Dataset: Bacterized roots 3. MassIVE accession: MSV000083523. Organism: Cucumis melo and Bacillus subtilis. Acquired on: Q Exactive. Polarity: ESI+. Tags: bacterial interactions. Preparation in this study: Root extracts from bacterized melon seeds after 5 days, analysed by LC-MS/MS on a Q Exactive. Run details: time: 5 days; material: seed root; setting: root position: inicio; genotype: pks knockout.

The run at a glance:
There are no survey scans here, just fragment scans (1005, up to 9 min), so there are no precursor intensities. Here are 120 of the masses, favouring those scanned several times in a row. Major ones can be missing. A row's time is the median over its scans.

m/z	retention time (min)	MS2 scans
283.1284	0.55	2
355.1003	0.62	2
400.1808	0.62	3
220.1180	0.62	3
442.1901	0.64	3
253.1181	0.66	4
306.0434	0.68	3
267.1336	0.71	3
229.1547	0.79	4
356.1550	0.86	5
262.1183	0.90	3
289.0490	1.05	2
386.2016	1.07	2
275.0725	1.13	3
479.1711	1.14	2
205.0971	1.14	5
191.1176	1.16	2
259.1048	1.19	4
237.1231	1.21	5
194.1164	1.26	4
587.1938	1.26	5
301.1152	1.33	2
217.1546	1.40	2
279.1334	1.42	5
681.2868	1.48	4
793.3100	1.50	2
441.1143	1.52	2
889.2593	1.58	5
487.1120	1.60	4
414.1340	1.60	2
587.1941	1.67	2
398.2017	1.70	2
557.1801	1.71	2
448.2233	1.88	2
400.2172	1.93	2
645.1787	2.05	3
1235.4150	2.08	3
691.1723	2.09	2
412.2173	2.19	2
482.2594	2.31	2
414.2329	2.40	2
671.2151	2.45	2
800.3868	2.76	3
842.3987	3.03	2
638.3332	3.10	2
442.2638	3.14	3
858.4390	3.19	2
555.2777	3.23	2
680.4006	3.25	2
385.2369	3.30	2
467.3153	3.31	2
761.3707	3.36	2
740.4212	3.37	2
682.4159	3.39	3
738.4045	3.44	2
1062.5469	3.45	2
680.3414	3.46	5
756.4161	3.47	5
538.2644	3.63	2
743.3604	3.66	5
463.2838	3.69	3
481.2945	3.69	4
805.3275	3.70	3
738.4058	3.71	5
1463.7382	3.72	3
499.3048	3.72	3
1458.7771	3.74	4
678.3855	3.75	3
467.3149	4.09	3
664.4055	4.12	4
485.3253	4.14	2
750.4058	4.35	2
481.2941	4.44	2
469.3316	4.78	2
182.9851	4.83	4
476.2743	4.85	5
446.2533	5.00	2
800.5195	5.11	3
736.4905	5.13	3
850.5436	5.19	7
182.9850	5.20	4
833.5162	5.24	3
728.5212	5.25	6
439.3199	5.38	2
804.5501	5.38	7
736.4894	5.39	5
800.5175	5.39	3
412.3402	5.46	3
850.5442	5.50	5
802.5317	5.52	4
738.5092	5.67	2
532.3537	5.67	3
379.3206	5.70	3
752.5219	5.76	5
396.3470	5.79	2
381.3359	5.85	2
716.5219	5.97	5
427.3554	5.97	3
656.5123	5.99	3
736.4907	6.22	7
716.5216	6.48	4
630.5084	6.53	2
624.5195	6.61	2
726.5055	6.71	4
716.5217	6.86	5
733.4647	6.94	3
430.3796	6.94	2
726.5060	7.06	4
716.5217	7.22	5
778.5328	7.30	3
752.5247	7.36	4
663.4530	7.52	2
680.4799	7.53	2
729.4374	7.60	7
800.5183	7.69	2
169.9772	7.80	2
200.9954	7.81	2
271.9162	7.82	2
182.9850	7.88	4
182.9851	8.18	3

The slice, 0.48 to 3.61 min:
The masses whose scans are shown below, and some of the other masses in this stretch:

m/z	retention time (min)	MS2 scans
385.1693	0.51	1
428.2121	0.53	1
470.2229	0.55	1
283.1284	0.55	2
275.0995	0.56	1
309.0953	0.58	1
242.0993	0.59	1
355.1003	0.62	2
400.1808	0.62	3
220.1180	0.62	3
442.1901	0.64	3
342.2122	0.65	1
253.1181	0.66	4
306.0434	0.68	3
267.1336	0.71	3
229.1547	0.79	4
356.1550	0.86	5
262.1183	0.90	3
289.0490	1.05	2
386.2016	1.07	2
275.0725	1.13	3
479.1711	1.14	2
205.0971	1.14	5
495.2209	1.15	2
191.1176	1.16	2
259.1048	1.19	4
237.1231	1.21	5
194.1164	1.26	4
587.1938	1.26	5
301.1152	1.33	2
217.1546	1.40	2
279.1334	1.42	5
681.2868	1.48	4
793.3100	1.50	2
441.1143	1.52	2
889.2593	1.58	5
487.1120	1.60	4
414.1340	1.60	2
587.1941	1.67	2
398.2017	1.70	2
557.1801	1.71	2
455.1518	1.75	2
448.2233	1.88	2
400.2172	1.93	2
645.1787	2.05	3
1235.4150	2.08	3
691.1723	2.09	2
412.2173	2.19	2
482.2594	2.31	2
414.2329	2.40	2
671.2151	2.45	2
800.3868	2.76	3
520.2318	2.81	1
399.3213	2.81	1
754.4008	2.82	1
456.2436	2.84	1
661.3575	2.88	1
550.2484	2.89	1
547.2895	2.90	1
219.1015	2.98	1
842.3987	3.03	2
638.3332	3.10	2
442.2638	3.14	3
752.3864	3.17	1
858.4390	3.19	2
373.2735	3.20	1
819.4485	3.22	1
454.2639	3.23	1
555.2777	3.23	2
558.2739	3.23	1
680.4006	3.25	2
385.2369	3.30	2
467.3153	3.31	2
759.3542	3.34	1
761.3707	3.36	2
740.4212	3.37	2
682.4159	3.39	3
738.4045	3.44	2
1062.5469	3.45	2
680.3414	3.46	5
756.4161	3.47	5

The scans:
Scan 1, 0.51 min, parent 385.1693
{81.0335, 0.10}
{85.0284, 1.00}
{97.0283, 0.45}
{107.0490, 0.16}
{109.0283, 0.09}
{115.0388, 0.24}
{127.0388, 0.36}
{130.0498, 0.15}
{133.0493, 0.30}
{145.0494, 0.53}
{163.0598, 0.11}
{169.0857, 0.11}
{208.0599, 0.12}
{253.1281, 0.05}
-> C15H29O11+; most likely C15H28O11 as [M+H]+. No structure assigned. (p = 0.73).
Peak formulas, by exact mass: 81.0335 C5H5O+ | 85.0284 C4H5O2+ | 97.0283 C5H5O2+ | 107.0490 C7H7O+ | 109.0283 C6H5O2+ | 115.0388 C5H7O3+ | 127.0388 C6H7O3+ | 133.0493 C5H9O4+ | 145.0494 C6H9O4+ | 163.0598 C6H11O5+ | 169.0857 C9H13O3+ | 253.1281 C10H21O7+

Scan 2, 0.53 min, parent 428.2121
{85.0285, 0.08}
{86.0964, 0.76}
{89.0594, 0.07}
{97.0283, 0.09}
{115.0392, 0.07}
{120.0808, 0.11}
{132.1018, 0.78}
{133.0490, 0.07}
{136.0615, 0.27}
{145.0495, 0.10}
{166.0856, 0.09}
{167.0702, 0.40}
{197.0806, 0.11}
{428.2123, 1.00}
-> Low-mass fragments fit 132.1018 C6H14NO2+, 120.0808 C8H10N+, 115.0392 C5H7O3+, 97.0283 C5H5O2+, 89.0594 C4H9O2+, 86.0964 C5H12N+, 85.0285 C4H5O2+.

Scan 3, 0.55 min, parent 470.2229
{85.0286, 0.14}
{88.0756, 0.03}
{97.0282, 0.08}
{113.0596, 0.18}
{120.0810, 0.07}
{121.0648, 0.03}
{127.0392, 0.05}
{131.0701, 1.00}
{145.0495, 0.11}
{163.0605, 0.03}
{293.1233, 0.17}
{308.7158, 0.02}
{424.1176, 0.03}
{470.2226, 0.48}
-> C19H36NO12+; most likely C19H32O12 as [M+NH4]+. No structure assigned. (p = 0.72).
Peak formulas, by exact mass: 85.0286 C4H5O2+ | 97.0282 C5H5O2+ | 113.0596 C6H9O2+ | 127.0392 C6H7O3+ | 131.0701 C6H11O3+ | 145.0495 C6H9O4+ | 293.1233 C12H21O8+ | 470.2226 C19H36NO12+ (precursor)

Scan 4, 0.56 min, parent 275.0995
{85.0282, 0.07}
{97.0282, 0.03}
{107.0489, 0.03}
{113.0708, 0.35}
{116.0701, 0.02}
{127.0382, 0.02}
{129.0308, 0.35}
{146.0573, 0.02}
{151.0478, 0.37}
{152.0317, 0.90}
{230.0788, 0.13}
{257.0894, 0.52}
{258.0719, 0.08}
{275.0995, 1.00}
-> Best ion formula, uncertain: C12H16N2NaO4+. (p = 0.54).
Ranked candidates for C12H16N2O4 [M+Na]+: NC(CCC(=O)NCc1ccccc1O)C(=O)O 21% | NC(CCC(=O)NCc1ccc(O)cc1)C(=O)O 10% | none of these 69%
Peak formulas, by exact mass: 85.0282 C4H5O2+ | 113.0708 C5H9N2O+ | 129.0308 C7H6NaO+ | 151.0478 C5H8N2NaO2+ | 152.0317 C5H7NNaO3+ | 230.0788 C11H13NNaO3+ (CH3NO lost) | 257.0894 C12H14N2NaO3+ (H2O lost) | 275.0995 C12H16N2NaO4+ (precursor)

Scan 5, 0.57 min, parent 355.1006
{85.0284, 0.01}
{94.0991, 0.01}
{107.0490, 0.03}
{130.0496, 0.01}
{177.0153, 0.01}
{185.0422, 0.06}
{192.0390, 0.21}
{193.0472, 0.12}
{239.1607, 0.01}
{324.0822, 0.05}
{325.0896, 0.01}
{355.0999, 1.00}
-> Tentatively Leonuriside A, COc1cc(O)cc(OC)c1OC1OC(CO)C(O)C(O)C1O or a related isomer (C14H20O9, [M+Na]+). (p = 0.52). Class: Organooxygen compounds.
Ranked candidates for C14H20O9 [M+Na]+: Leonuriside A, COc1cc(O)cc(OC)c1OC1OC(CO)C(O)C(O)C1O 32% | Koaburaside, COc1cc(OC2OC(CO)C(O)C(O)C2O)cc(OC)c1O 16% | none of these 52%
Peak formulas, by exact mass: 85.0284 C4H5O2+ | 107.0490 C7H7O+ | 177.0153 C7H6NaO4+ | 185.0422 C6H10NaO5+ | 192.0390 C8H9NaO4+• | 193.0472 C8H10NaO4+ | 324.0822 C13H17NaO8+• | 325.0896 C13H18NaO8+ (CH2O lost) | 355.0999 C14H20NaO9+ (precursor)

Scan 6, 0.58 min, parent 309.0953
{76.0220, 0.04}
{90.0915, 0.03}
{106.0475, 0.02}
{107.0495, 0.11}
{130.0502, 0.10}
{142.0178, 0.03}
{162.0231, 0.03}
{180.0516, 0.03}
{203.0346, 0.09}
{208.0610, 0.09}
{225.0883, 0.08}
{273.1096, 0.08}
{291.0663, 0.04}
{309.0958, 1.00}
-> Low-mass fragments fit 130.0502 C5H8NO3+, 107.0495 C7H7O+, 90.0915 C4H12NO+.

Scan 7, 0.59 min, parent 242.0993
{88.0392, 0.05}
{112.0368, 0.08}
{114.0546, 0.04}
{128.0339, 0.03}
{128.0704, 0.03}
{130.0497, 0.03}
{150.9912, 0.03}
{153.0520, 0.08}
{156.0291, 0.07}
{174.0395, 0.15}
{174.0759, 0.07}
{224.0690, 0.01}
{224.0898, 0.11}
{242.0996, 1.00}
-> The ion is C9H17NNaO5+. (p = 0.97).
Peak formulas, by exact mass: 88.0392 C3H6NO2+ | 112.0368 C3H7NNaO2+ | 114.0546 C5H8NO2+ | 128.0339 C5H6NO3+ | 128.0704 C6H10NO2+ | 130.0497 C5H8NO3+ | 153.0520 C6H10NaO3+ (C3H7NO2 lost) | 174.0759 C7H12NO4+ (C2H5NaO lost) | 224.0898 C9H15NNaO4+ (H2O lost) | 242.0996 C9H17NNaO5+ (precursor)

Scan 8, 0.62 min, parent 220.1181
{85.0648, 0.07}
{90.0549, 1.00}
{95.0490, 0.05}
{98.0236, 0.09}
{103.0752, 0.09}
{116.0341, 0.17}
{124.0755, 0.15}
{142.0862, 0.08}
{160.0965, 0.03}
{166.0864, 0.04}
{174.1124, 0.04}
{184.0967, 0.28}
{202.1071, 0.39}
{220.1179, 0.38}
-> Level 2: pantothenic acid | C9H17NO5 | [M+H]+ | CC(C)(CO)C(O)C(=O)NCCC(=O)O.
Peak formulas, by exact mass: 85.0648 C5H9O+ | 90.0549 C3H8NO2+ | 95.0490 C6H7O+ | 98.0236 C4H4NO2+ | 103.0752 C5H11O2+ (*C(O)C(C)(C)CO) | 116.0341 C4H6NO3+ (*C(=O)NCCC(=O)O) | 124.0755 C7H10NO+ | 142.0862 C7H12NO2+ (C2H6O3 lost) | 160.0965 C7H14NO3+ (*CNC(=O)C(O)C(C)(C)CO) | 166.0864 C9H12NO2+ (3 H2O lost) | 174.1124 C8H16NO3+ (CH2O2 lost) | 184.0967 C9H14NO3+ (2 H2O lost) | 202.1071 C9H16NO4+ (H2O lost) | 220.1179 C9H18NO5+ (precursor)

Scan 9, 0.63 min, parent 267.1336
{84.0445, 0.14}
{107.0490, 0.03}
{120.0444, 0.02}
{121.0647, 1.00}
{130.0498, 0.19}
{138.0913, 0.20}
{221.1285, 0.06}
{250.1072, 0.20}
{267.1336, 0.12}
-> Likely gamma-glutamyltyramine, NC(CCC(=O)NCCc1ccc(O)cc1)C(=O)O (C13H18N2O4, [M+H]+). (p = 0.72). Class: Carboxylic acids and derivatives.
Ranked candidates for C13H18N2O4 [M+H]+: gamma-glutamyltyramine, NC(CCC(=O)NCCc1ccc(O)cc1)C(=O)O 72% | NC(=O)CCC(NCCc1ccc(O)cc1)C(=O)O 3% | none of these 25%
Peak formulas, by exact mass: 84.0445 C4H6NO+ | 121.0647 C8H9O+ (*CCc1ccc(O)cc1) | 130.0498 C5H8NO3+ (*C(=O)CCC(N)C(=O)O) | 138.0913 C8H12NO+ (*NCCc1ccc(O)cc1) | 221.1285 C12H17N2O2+ (CH2O2 lost) | 250.1072 C13H16NO4+ (NH3 lost) | 267.1336 C13H19N2O4+ (precursor)

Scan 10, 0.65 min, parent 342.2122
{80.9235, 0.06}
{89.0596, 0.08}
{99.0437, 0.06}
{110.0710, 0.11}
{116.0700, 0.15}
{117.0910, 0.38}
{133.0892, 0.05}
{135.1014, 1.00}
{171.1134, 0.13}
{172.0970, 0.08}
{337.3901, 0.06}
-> Best ion formula, uncertain: C14H32NO8+. This spectrum alone may not be enough to confirm it. (p = 0.65).
Peak formulas, by exact mass: 89.0596 C4H9O2+ | 99.0437 C5H7O2+ | 117.0910 C6H13O2+ | 135.1014 C6H15O3+ | 172.0970 C8H14NO3+

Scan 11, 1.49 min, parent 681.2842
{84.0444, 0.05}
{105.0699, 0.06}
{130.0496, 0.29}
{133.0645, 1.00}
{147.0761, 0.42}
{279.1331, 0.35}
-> Low-mass fragments fit 147.0761 C5H11N2O3+, 130.0496 C5H8NO3+, 105.0699 C8H9+, 84.0444 C4H6NO+. Candidate ion formulas, none certain: C32H45N2O14+ 0.11.

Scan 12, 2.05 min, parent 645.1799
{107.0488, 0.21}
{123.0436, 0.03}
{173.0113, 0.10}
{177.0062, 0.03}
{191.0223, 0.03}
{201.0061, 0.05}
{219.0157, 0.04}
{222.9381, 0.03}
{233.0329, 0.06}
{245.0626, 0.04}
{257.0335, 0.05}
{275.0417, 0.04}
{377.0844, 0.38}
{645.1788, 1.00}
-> Best ion formula, uncertain: C29H34NaO15+. (p = 0.60).
Peak formulas, by exact mass: 107.0488 C7H7O+ | 123.0436 C7H7O2+ | 245.0626 C8H14NaO7+ | 645.1788 C29H34NaO15+ (precursor)

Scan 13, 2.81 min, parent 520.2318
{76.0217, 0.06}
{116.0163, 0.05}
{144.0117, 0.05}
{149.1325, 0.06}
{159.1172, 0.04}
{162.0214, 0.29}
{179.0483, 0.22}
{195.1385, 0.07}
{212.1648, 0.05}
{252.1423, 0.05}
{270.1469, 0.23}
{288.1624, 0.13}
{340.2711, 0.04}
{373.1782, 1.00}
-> C22H38N3O9S+; most likely C22H37N3O9S as [M+H]+. No structure assigned. (p = 0.92). Class: Carboxylic acids and derivatives.
Peak formulas, by exact mass: 76.0217 C2H6NS+ | 116.0163 C4H6NOS+ | 144.0117 C5H6NO2S+ | 149.1325 C11H17+ | 162.0214 C5H8NO3S+ | 195.1385 C12H19O2+ | 212.1648 C12H22NO2+ | 252.1423 C14H22NOS+ | 270.1469 C9H24N3O4S+ | 288.1624 C14H26NO3S+ | 373.1782 C17H29N2O5S+

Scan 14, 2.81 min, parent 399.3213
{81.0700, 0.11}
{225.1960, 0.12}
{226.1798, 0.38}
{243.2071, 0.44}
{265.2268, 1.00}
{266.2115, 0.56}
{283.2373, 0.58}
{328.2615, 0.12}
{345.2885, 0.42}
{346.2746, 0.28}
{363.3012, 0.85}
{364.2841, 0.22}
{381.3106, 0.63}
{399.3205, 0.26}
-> C22H43N2O4+; most likely C22H42N2O4 as [M+H]+. No structure assigned. (p = 0.98).
Peak formulas, by exact mass: 81.0700 C6H9+ | 225.1960 C13H25N2O+ | 226.1798 C13H24NO2+ | 243.2071 C13H27N2O2+ | 265.2268 C16H29N2O+ | 266.2115 C16H28NO2+ | 283.2373 C16H31N2O2+ | 328.2615 C22H34NO+ | 345.2885 C22H37N2O+ (3 H2O lost) | 346.2746 C22H36NO2+ (2 H2O + NH3 lost) | 363.3012 C22H39N2O2+ (2 H2O lost) | 364.2841 C22H38NO3+ (H2O + NH3 lost) | 381.3106 C22H41N2O3+ (H2O lost) | 399.3205 C22H43N2O4+ (precursor)

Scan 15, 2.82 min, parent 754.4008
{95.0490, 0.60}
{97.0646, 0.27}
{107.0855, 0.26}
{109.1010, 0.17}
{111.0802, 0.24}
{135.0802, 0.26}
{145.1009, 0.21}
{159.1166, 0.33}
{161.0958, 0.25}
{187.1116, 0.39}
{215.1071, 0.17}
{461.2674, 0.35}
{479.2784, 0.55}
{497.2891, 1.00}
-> Best ion formula, uncertain: C38H60NO14+. (p = 0.76).
Peak formulas, by exact mass: 95.0490 C6H7O+ | 97.0646 C6H9O+ | 107.0855 C8H11+ | 109.1010 C8H13+ | 111.0802 C7H11O+ | 135.0802 C9H11O+ | 145.1009 C11H13+ | 159.1166 C12H15+ | 161.0958 C11H13O+ | 187.1116 C13H15O+ | 215.1071 C14H15O2+ | 497.2891 C30H41O6+

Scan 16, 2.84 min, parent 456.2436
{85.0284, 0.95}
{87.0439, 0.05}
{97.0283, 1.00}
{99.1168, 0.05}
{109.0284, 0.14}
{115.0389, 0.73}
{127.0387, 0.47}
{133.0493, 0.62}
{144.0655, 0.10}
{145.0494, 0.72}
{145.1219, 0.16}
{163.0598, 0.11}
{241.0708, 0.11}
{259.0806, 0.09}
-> Level 3: related to the [M+NH4]+ ion of 3-Hexenylvicianoside, CCC=CCCOC1OC(COC2OCC(O)C(O)C2O)C(O)C(O)C1O, with +C2H4O (+44.0262 Da). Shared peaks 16, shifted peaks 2. Ion C19H38NO11+, neutral C19H34O11. The link is tentative.
Peak formulas, by exact mass: 85.0284 C4H5O2+ | 97.0283 C5H5O2+ | 109.0284 C6H5O2+ | 115.0389 C5H7O3+ | 127.0387 C6H7O3+ | 133.0493 C5H9O4+ | 145.0494 C6H9O4+ | 145.1219 C8H17O2+ | 163.0598 C6H11O5+ | 241.0708 C11H13O6+

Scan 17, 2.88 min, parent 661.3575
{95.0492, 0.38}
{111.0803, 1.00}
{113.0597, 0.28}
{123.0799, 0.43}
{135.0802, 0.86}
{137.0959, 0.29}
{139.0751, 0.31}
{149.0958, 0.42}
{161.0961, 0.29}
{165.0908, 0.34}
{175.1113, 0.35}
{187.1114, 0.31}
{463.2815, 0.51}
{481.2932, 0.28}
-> The ion is C36H53O11+. (p = 0.99). Class: Steroids and steroid derivatives.
Peak formulas, by exact mass: 95.0492 C6H7O+ | 111.0803 C7H11O+ | 113.0597 C6H9O2+ | 123.0799 C8H11O+ | 135.0802 C9H11O+ | 137.0959 C9H13O+ | 139.0751 C8H11O2+ | 149.0958 C10H13O+ | 161.0961 C11H13O+ | 165.0908 C10H13O2+ | 175.1113 C12H15O+ | 187.1114 C13H15O+ | 463.2815 C30H39O4+ | 481.2932 C30H41O5+

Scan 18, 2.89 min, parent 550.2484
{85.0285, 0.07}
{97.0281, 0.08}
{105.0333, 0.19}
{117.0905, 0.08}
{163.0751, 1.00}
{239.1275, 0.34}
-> C24H40NO13+; most likely C24H36O13 as [M+NH4]+. No structure assigned. (p = 1.00).
Peak formulas, by exact mass: 85.0285 C4H5O2+ | 97.0281 C5H5O2+ | 105.0333 C7H5O+ | 117.0905 C6H13O2+ | 163.0751 C10H11O2+ | 239.1275 C13H19O4+

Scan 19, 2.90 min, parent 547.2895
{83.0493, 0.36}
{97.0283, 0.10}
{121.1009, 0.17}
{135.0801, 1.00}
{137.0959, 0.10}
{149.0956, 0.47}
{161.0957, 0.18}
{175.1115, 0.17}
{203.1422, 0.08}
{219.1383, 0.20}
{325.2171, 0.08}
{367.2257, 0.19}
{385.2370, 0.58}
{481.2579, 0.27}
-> The ion is C30H43O9+. (p = 0.97). Class: Steroids and steroid derivatives.
Peak formulas, by exact mass: 83.0493 C5H7O+ | 97.0283 C5H5O2+ | 121.1009 C9H13+ | 135.0801 C9H11O+ | 137.0959 C9H13O+ | 149.0956 C10H13O+ | 161.0957 C11H13O+ | 175.1115 C12H15O+ | 203.1422 C14H19O+ | 219.1383 C14H19O2+ | 325.2171 C22H29O2+ | 367.2257 C24H31O3+ | 385.2370 C24H33O4+ | 481.2579 C29H37O6+

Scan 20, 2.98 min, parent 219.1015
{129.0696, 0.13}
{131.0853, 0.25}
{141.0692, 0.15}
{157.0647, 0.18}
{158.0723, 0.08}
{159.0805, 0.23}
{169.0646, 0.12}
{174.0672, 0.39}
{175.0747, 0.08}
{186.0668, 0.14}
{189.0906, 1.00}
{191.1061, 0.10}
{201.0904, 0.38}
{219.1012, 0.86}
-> The ion is C13H15O3+. (p = 1.00).
Peak formulas, by exact mass: 129.0696 C10H9+ (C3H6O3 lost) | 131.0853 C10H11+ (C3H4O3 lost) | 141.0692 C11H9+ (C2H6O3 lost) | 157.0647 C11H9O+ (C2H6O2 lost) | 159.0805 C11H11O+ (C2H4O2 lost) | 169.0646 C12H9O+ | 174.0672 C11H10O2+• | 175.0747 C11H11O2+ (C2H4O lost) | 186.0668 C12H10O2+• | 189.0906 C12H13O2+ (CH2O lost) | 191.1061 C12H15O2+ (CO lost) | 201.0904 C13H13O2+ (H2O lost) | 219.1012 C13H15O3+ (precursor)

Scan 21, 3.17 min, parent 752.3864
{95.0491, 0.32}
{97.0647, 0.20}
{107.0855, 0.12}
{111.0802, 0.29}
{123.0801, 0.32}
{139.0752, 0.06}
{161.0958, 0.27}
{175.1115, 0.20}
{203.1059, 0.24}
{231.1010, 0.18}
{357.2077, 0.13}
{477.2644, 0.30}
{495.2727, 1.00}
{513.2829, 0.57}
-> C38H58NO14+; most likely C38H54O14 as [M+NH4]+. No structure assigned. (p = 0.98). Class: Steroids and steroid derivatives.
Peak formulas, by exact mass: 95.0491 C6H7O+ | 97.0647 C6H9O+ | 107.0855 C8H11+ | 111.0802 C7H11O+ | 123.0801 C8H11O+ | 139.0752 C8H11O2+ | 161.0958 C11H13O+ | 175.1115 C12H15O+ | 203.1059 C13H15O2+ | 231.1010 C14H15O3+ | 357.2077 C25H27NO+• | 495.2727 C30H39O6+ | 513.2829 C30H41O7+

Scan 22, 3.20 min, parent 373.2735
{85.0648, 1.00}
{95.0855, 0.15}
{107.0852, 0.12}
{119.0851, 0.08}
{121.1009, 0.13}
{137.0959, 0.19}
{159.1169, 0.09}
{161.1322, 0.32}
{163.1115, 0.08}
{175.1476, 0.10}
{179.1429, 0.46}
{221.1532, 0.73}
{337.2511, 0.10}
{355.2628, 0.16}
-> The ion is C24H37O3+. (p = 0.99). Class: Steroids and steroid derivatives.
Peak formulas, by exact mass: 85.0648 C5H9O+ | 95.0855 C7H11+ | 107.0852 C8H11+ | 119.0851 C9H11+ | 121.1009 C9H13+ | 137.0959 C9H13O+ | 159.1169 C12H15+ | 161.1322 C12H17+ | 163.1115 C11H15O+ | 175.1476 C13H19+ | 179.1429 C12H19O+ | 221.1532 C14H21O2+ | 337.2511 C24H33O+ (2 H2O lost) | 355.2628 C24H35O2+ (H2O lost)

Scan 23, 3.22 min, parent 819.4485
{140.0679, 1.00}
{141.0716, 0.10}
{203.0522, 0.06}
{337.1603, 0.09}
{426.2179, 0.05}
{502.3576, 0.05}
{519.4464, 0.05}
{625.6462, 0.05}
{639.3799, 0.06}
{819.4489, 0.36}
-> The ion is C42H68NaO14+. This scan alone may not settle the call. Much of the strong signal is not assigned to this ion.

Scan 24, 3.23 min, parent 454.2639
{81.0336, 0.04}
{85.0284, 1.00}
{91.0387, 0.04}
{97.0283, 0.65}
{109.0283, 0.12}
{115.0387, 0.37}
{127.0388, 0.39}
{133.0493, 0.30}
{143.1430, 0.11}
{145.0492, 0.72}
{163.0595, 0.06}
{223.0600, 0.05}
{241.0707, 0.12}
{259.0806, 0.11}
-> C20H40NO10+; most likely C20H36O10 as [M+NH4]+. No structure assigned. (p = 0.99).
Peak formulas, by exact mass: 85.0284 C4H5O2+ | 91.0387 C3H7O3+ | 97.0283 C5H5O2+ | 109.0283 C6H5O2+ | 115.0387 C5H7O3+ | 127.0388 C6H7O3+ | 133.0493 C5H9O4+ | 143.1430 C9H19O+ | 145.0492 C6H9O4+ | 163.0595 C6H11O5+ | 223.0600 C11H11O5+ | 241.0707 C11H13O6+

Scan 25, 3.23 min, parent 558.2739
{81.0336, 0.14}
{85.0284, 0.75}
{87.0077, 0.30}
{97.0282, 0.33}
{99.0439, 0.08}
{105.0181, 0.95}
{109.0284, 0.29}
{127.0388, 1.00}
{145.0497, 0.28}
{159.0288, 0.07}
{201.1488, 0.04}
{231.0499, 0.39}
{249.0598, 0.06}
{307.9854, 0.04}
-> C23H44NO14+; most likely C23H40O14 as [M+NH4]+. No structure assigned. (p = 0.98).
Peak formulas, by exact mass: 81.0336 C5H5O+ | 85.0284 C4H5O2+ | 87.0077 C3H3O3+ | 97.0282 C5H5O2+ | 99.0439 C5H7O2+ | 105.0181 C3H5O4+ | 109.0284 C6H5O2+ | 127.0388 C6H7O3+ | 145.0497 C6H9O4+ | 159.0288 C6H7O5+ | 201.1488 C11H21O3+ | 231.0499 C9H11O7+ | 249.0598 C9H13O8+

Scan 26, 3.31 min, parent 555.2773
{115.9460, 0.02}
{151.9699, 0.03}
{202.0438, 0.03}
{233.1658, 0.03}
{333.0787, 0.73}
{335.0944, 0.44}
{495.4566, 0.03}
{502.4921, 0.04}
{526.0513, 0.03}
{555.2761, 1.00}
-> C26H44NaO11+; most likely C26H44O11 as [M+Na]+. No structure assigned. (p = 0.99).
Peak formulas, by exact mass: 333.0787 C11H18NaO10+ | 335.0944 C11H20NaO10+ | 555.2761 C26H44NaO11+ (precursor)

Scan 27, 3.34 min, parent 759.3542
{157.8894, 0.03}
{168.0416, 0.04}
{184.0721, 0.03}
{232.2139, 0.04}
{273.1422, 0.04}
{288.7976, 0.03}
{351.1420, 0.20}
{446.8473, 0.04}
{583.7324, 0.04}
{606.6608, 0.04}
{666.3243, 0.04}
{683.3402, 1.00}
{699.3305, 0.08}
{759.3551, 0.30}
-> C38H56NaO14+; most likely C38H56O14 as [M+Na]+. No structure assigned. (p = 0.97). Class: Steroids and steroid derivatives.
Ranked candidates for C38H56O14 [M+Na]+: CC(=O)OC(C)(C)C=CC(=O)C(C)(O)C1C(O)CC2(C)C3CC=C4C(CC(OC5OC(CO)C(O)C(O)C5O)C(=O)C4(C)C)C3(CO)C(=O)CC12C 6% | CC(C)(C=CC(=O)C(C)(O)C1C(O)CC2(C)C3CC=C4C(CC(OC5OC(CO)C(O)C(O)C5O)C(=O)C4(C)C)C3(C)C(=O)CC12C)OC(=O)CO (in silico) 4% | none of these 90%
Peak formulas, by exact mass: 699.3305 C36H52NaO12+ (C2H4O2 lost) | 759.3551 C38H56NaO14+ (precursor)

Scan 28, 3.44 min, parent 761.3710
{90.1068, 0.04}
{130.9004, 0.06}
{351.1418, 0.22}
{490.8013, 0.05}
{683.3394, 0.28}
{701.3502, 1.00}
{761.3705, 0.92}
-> C38H58NaO14+; most likely C38H58O14 as [M+Na]+. No structure assigned. (p = 0.98). Class: Steroids and steroid derivatives.
Ranked candidates for C38H58O14 [M+Na]+: CC(=O)OC(C)(C)C=CC(=O)C(C)(O)C1C(O)CC2(C)C3C(O)C=C4C(CC(OC5OC(CO)C(O)C(O)C5O)C(O)C4(C)C)C3(C)C(=O)CC12C (in silico) 10% | none of these 90%
Peak formulas, by exact mass: 701.3502 C36H54NaO12+ (C2H4O2 lost) | 761.3705 C38H58NaO14+ (precursor)

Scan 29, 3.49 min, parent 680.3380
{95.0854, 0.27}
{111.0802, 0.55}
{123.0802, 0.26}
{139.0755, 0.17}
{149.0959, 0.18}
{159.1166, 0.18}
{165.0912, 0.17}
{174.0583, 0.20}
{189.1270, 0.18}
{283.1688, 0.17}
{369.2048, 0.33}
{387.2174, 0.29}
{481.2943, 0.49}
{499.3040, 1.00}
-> Low-mass fragments fit 159.1166 C12H15+, 149.0959 C10H13O+, 123.0802 C8H11O+, 111.0802 C7H11O+, 95.0854 C7H11+. Candidate ion formulas, none certain: C31H55NO13P+ 0.09.

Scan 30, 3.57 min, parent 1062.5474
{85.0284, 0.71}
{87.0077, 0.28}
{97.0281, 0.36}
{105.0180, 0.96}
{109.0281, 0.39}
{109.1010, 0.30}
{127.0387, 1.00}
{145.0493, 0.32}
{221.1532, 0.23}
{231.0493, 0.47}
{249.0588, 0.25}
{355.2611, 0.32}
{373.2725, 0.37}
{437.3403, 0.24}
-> C51H84NO22+; most likely C51H80O22 as [M+NH4]+. No structure assigned. (p = 0.98). Class: Prenol lipids.
Peak formulas, by exact mass: 85.0284 C4H5O2+ | 87.0077 C3H3O3+ | 97.0281 C5H5O2+ | 105.0180 C3H5O4+ | 109.0281 C6H5O2+ | 109.1010 C8H13+ | 127.0387 C6H7O3+ | 145.0493 C6H9O4+ | 221.1532 C14H21O2+ | 231.0493 C9H11O7+ | 355.2611 C24H35O2+ | 373.2725 C24H37O3+ | 437.3403 C30H45O2+

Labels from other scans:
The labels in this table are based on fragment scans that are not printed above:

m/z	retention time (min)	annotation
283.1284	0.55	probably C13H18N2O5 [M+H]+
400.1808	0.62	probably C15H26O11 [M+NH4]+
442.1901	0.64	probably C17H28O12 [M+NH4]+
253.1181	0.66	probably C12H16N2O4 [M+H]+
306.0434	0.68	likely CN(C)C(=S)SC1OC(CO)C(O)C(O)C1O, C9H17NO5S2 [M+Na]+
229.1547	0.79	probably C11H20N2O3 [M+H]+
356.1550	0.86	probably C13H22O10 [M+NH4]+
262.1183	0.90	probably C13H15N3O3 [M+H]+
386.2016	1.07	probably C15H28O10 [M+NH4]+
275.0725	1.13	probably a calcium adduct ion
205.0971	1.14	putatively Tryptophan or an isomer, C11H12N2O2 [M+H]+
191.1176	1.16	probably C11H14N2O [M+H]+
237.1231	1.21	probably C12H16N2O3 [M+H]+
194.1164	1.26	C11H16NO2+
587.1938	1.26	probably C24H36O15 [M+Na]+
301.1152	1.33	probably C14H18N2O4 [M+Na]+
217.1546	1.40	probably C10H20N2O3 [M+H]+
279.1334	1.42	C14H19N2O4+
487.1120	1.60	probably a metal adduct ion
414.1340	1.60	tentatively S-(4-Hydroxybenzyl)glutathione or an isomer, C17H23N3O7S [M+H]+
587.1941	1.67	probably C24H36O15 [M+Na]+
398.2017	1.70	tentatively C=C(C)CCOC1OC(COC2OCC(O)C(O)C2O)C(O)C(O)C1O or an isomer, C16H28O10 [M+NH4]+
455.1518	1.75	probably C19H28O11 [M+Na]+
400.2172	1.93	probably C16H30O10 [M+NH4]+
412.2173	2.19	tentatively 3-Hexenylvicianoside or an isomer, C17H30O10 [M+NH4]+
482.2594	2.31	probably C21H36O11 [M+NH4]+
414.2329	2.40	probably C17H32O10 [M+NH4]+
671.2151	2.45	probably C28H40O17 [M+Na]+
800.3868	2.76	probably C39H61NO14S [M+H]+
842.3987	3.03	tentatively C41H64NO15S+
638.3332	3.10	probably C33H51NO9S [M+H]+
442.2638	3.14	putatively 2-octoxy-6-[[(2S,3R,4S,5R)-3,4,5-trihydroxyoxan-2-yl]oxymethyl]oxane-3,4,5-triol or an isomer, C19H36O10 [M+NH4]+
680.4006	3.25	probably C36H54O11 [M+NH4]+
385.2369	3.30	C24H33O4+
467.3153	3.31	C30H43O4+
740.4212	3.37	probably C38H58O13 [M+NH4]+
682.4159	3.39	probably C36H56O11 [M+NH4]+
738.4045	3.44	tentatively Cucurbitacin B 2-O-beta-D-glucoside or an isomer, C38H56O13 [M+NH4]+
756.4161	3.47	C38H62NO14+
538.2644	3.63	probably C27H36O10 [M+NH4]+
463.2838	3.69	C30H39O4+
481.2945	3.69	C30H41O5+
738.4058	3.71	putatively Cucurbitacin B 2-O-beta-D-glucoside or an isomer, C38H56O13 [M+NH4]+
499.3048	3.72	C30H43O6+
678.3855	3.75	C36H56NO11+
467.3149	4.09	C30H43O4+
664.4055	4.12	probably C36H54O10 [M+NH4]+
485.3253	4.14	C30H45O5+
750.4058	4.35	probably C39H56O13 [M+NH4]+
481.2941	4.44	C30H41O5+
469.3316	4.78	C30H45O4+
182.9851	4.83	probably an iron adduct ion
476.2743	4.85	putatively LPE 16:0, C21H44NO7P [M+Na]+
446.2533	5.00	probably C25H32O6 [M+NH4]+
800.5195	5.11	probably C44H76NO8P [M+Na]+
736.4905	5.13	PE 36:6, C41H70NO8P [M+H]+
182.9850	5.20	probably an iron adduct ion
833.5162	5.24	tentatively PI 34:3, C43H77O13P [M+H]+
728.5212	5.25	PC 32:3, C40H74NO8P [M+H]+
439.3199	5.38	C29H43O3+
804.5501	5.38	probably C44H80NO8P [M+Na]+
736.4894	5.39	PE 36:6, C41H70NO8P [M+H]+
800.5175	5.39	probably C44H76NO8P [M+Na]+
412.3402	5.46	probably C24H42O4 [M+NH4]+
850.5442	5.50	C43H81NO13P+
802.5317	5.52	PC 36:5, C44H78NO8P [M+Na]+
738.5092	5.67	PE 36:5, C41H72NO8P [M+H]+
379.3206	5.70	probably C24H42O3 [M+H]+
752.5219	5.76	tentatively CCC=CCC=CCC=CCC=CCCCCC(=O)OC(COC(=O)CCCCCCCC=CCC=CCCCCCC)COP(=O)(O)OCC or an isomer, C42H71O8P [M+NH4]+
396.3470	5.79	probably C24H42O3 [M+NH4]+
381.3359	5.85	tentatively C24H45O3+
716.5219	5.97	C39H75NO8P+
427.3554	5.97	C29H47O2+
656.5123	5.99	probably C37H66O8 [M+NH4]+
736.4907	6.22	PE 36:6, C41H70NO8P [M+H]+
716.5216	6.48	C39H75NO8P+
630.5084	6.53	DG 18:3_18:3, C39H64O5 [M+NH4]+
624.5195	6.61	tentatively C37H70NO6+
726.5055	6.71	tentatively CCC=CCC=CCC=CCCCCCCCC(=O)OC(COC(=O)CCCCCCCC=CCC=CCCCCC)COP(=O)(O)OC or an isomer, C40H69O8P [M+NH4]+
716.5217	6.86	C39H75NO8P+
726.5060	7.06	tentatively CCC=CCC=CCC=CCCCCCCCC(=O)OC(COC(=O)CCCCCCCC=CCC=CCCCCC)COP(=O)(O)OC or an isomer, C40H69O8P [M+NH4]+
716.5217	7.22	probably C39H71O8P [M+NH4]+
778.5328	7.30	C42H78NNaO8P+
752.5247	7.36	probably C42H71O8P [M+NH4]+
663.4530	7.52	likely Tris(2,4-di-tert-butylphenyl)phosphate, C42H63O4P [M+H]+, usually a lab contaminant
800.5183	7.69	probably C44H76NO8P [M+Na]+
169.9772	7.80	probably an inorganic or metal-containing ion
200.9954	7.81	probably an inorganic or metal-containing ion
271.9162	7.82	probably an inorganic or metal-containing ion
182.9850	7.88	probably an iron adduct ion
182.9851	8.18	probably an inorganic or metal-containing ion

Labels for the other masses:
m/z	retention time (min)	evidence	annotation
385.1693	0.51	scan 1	probably C15H28O11 [M+H]+
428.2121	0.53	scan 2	unknown
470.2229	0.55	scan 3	probably C19H32O12 [M+NH4]+
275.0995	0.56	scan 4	tentatively C12H16N2NaO4+
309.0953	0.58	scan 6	unknown
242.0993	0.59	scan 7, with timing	probably [M+Na]+ of the molecule that gives 220.1180 (putatively pantothenic acid)
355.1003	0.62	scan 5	tentatively Leonuriside A or an isomer, C14H20O9 [M+Na]+
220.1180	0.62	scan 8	putatively pantothenic acid, C9H17NO5 [M+H]+
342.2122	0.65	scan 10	tentatively C14H32NO8+
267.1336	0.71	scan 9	likely gamma-glutamyltyramine, C13H18N2O4 [M+H]+
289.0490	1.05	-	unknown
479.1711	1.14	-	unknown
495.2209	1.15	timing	probably [2M+Na]+ of the molecule that gives 237.1231 (C12H16N2O3)
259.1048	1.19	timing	probably [M+Na]+ of the molecule that gives 237.1231 (C12H16N2O3)
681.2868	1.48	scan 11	unknown
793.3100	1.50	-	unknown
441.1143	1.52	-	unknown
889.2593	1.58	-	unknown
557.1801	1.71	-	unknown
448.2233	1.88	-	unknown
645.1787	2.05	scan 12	tentatively C29H34NaO15+
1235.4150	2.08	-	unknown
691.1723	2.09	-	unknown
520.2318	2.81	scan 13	probably C22H37N3O9S [M+H]+
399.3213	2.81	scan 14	probably C22H42N2O4 [M+H]+
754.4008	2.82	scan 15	tentatively C38H60NO14+
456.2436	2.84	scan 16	probably C19H34O11 [M+NH4]+
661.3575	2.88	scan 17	C36H53O11+
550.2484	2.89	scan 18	probably C24H36O13 [M+NH4]+
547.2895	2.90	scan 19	C30H43O9+
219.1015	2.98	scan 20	C13H15O3+
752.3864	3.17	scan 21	probably C38H54O14 [M+NH4]+
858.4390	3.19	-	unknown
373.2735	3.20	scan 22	C24H37O3+
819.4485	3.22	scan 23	probably C42H68NaO14+ (the spectrum may be mixed)
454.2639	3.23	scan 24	probably C20H36O10 [M+NH4]+
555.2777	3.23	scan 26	probably C26H44O11 [M+Na]+
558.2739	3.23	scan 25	probably C23H40O14 [M+NH4]+
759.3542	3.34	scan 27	probably C38H56O14 [M+Na]+
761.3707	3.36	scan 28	probably C38H58O14 [M+Na]+
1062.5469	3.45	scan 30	probably C51H80O22 [M+NH4]+
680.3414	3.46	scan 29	unknown
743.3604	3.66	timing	probably [M+Na]+ of the molecule that gives 738.4058 (putatively Cucurbitacin B 2-O-beta-D-glucoside or an isomer)
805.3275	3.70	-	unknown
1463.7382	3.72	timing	probably [2M+Na]+ of the molecule that gives 738.4058 (putatively Cucurbitacin B 2-O-beta-D-glucoside or an isomer)
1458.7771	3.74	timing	probably [2M+NH4]+ of the molecule that gives 738.4058 (putatively Cucurbitacin B 2-O-beta-D-glucoside or an isomer)
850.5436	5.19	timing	probably [M+NH4]+ of the molecule that gives 833.5162 (tentatively PI 34:3)
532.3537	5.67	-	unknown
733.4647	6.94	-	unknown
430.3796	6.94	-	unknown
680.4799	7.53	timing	probably [M+NH4]+ of the molecule that gives 663.4530 (likely Tris(2,4-di-tert-butylphenyl)phosphate), usually a lab contaminant
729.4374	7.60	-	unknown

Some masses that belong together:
- At 0.62 min, 2 masses probably come from one molecule, putatively pantothenic acid (C9H17NO5): 220.1180 [M+H]+ and 242.0993 [M+Na]+.
- At 1.21 min, 3 masses probably come from one molecule, C12H16N2O3: 237.1231 [M+H]+, 259.1048 [M+Na]+ and 495.2209 [2M+Na]+.
- At 3.71 min, 4 masses probably come from one molecule, putatively Cucurbitacin B 2-O-beta-D-glucoside or an isomer (C38H56O13): 738.4058 [M+NH4]+, 743.3604 [M+Na]+, 1463.7382 [2M+Na]+ and 1458.7771 [2M+NH4]+.
- At 5.24 min, 2 masses probably come from one molecule, tentatively PI 34:3 (C43H77O13P): 833.5162 [M+H]+ and 850.5436 [M+NH4]+.
- At 7.52 min, 2 masses probably come from one molecule, likely Tris(2,4-di-tert-butylphenyl)phosphate (C42H63O4P), usually a lab contaminant: 663.4530 [M+H]+ and 680.4799 [M+NH4]+.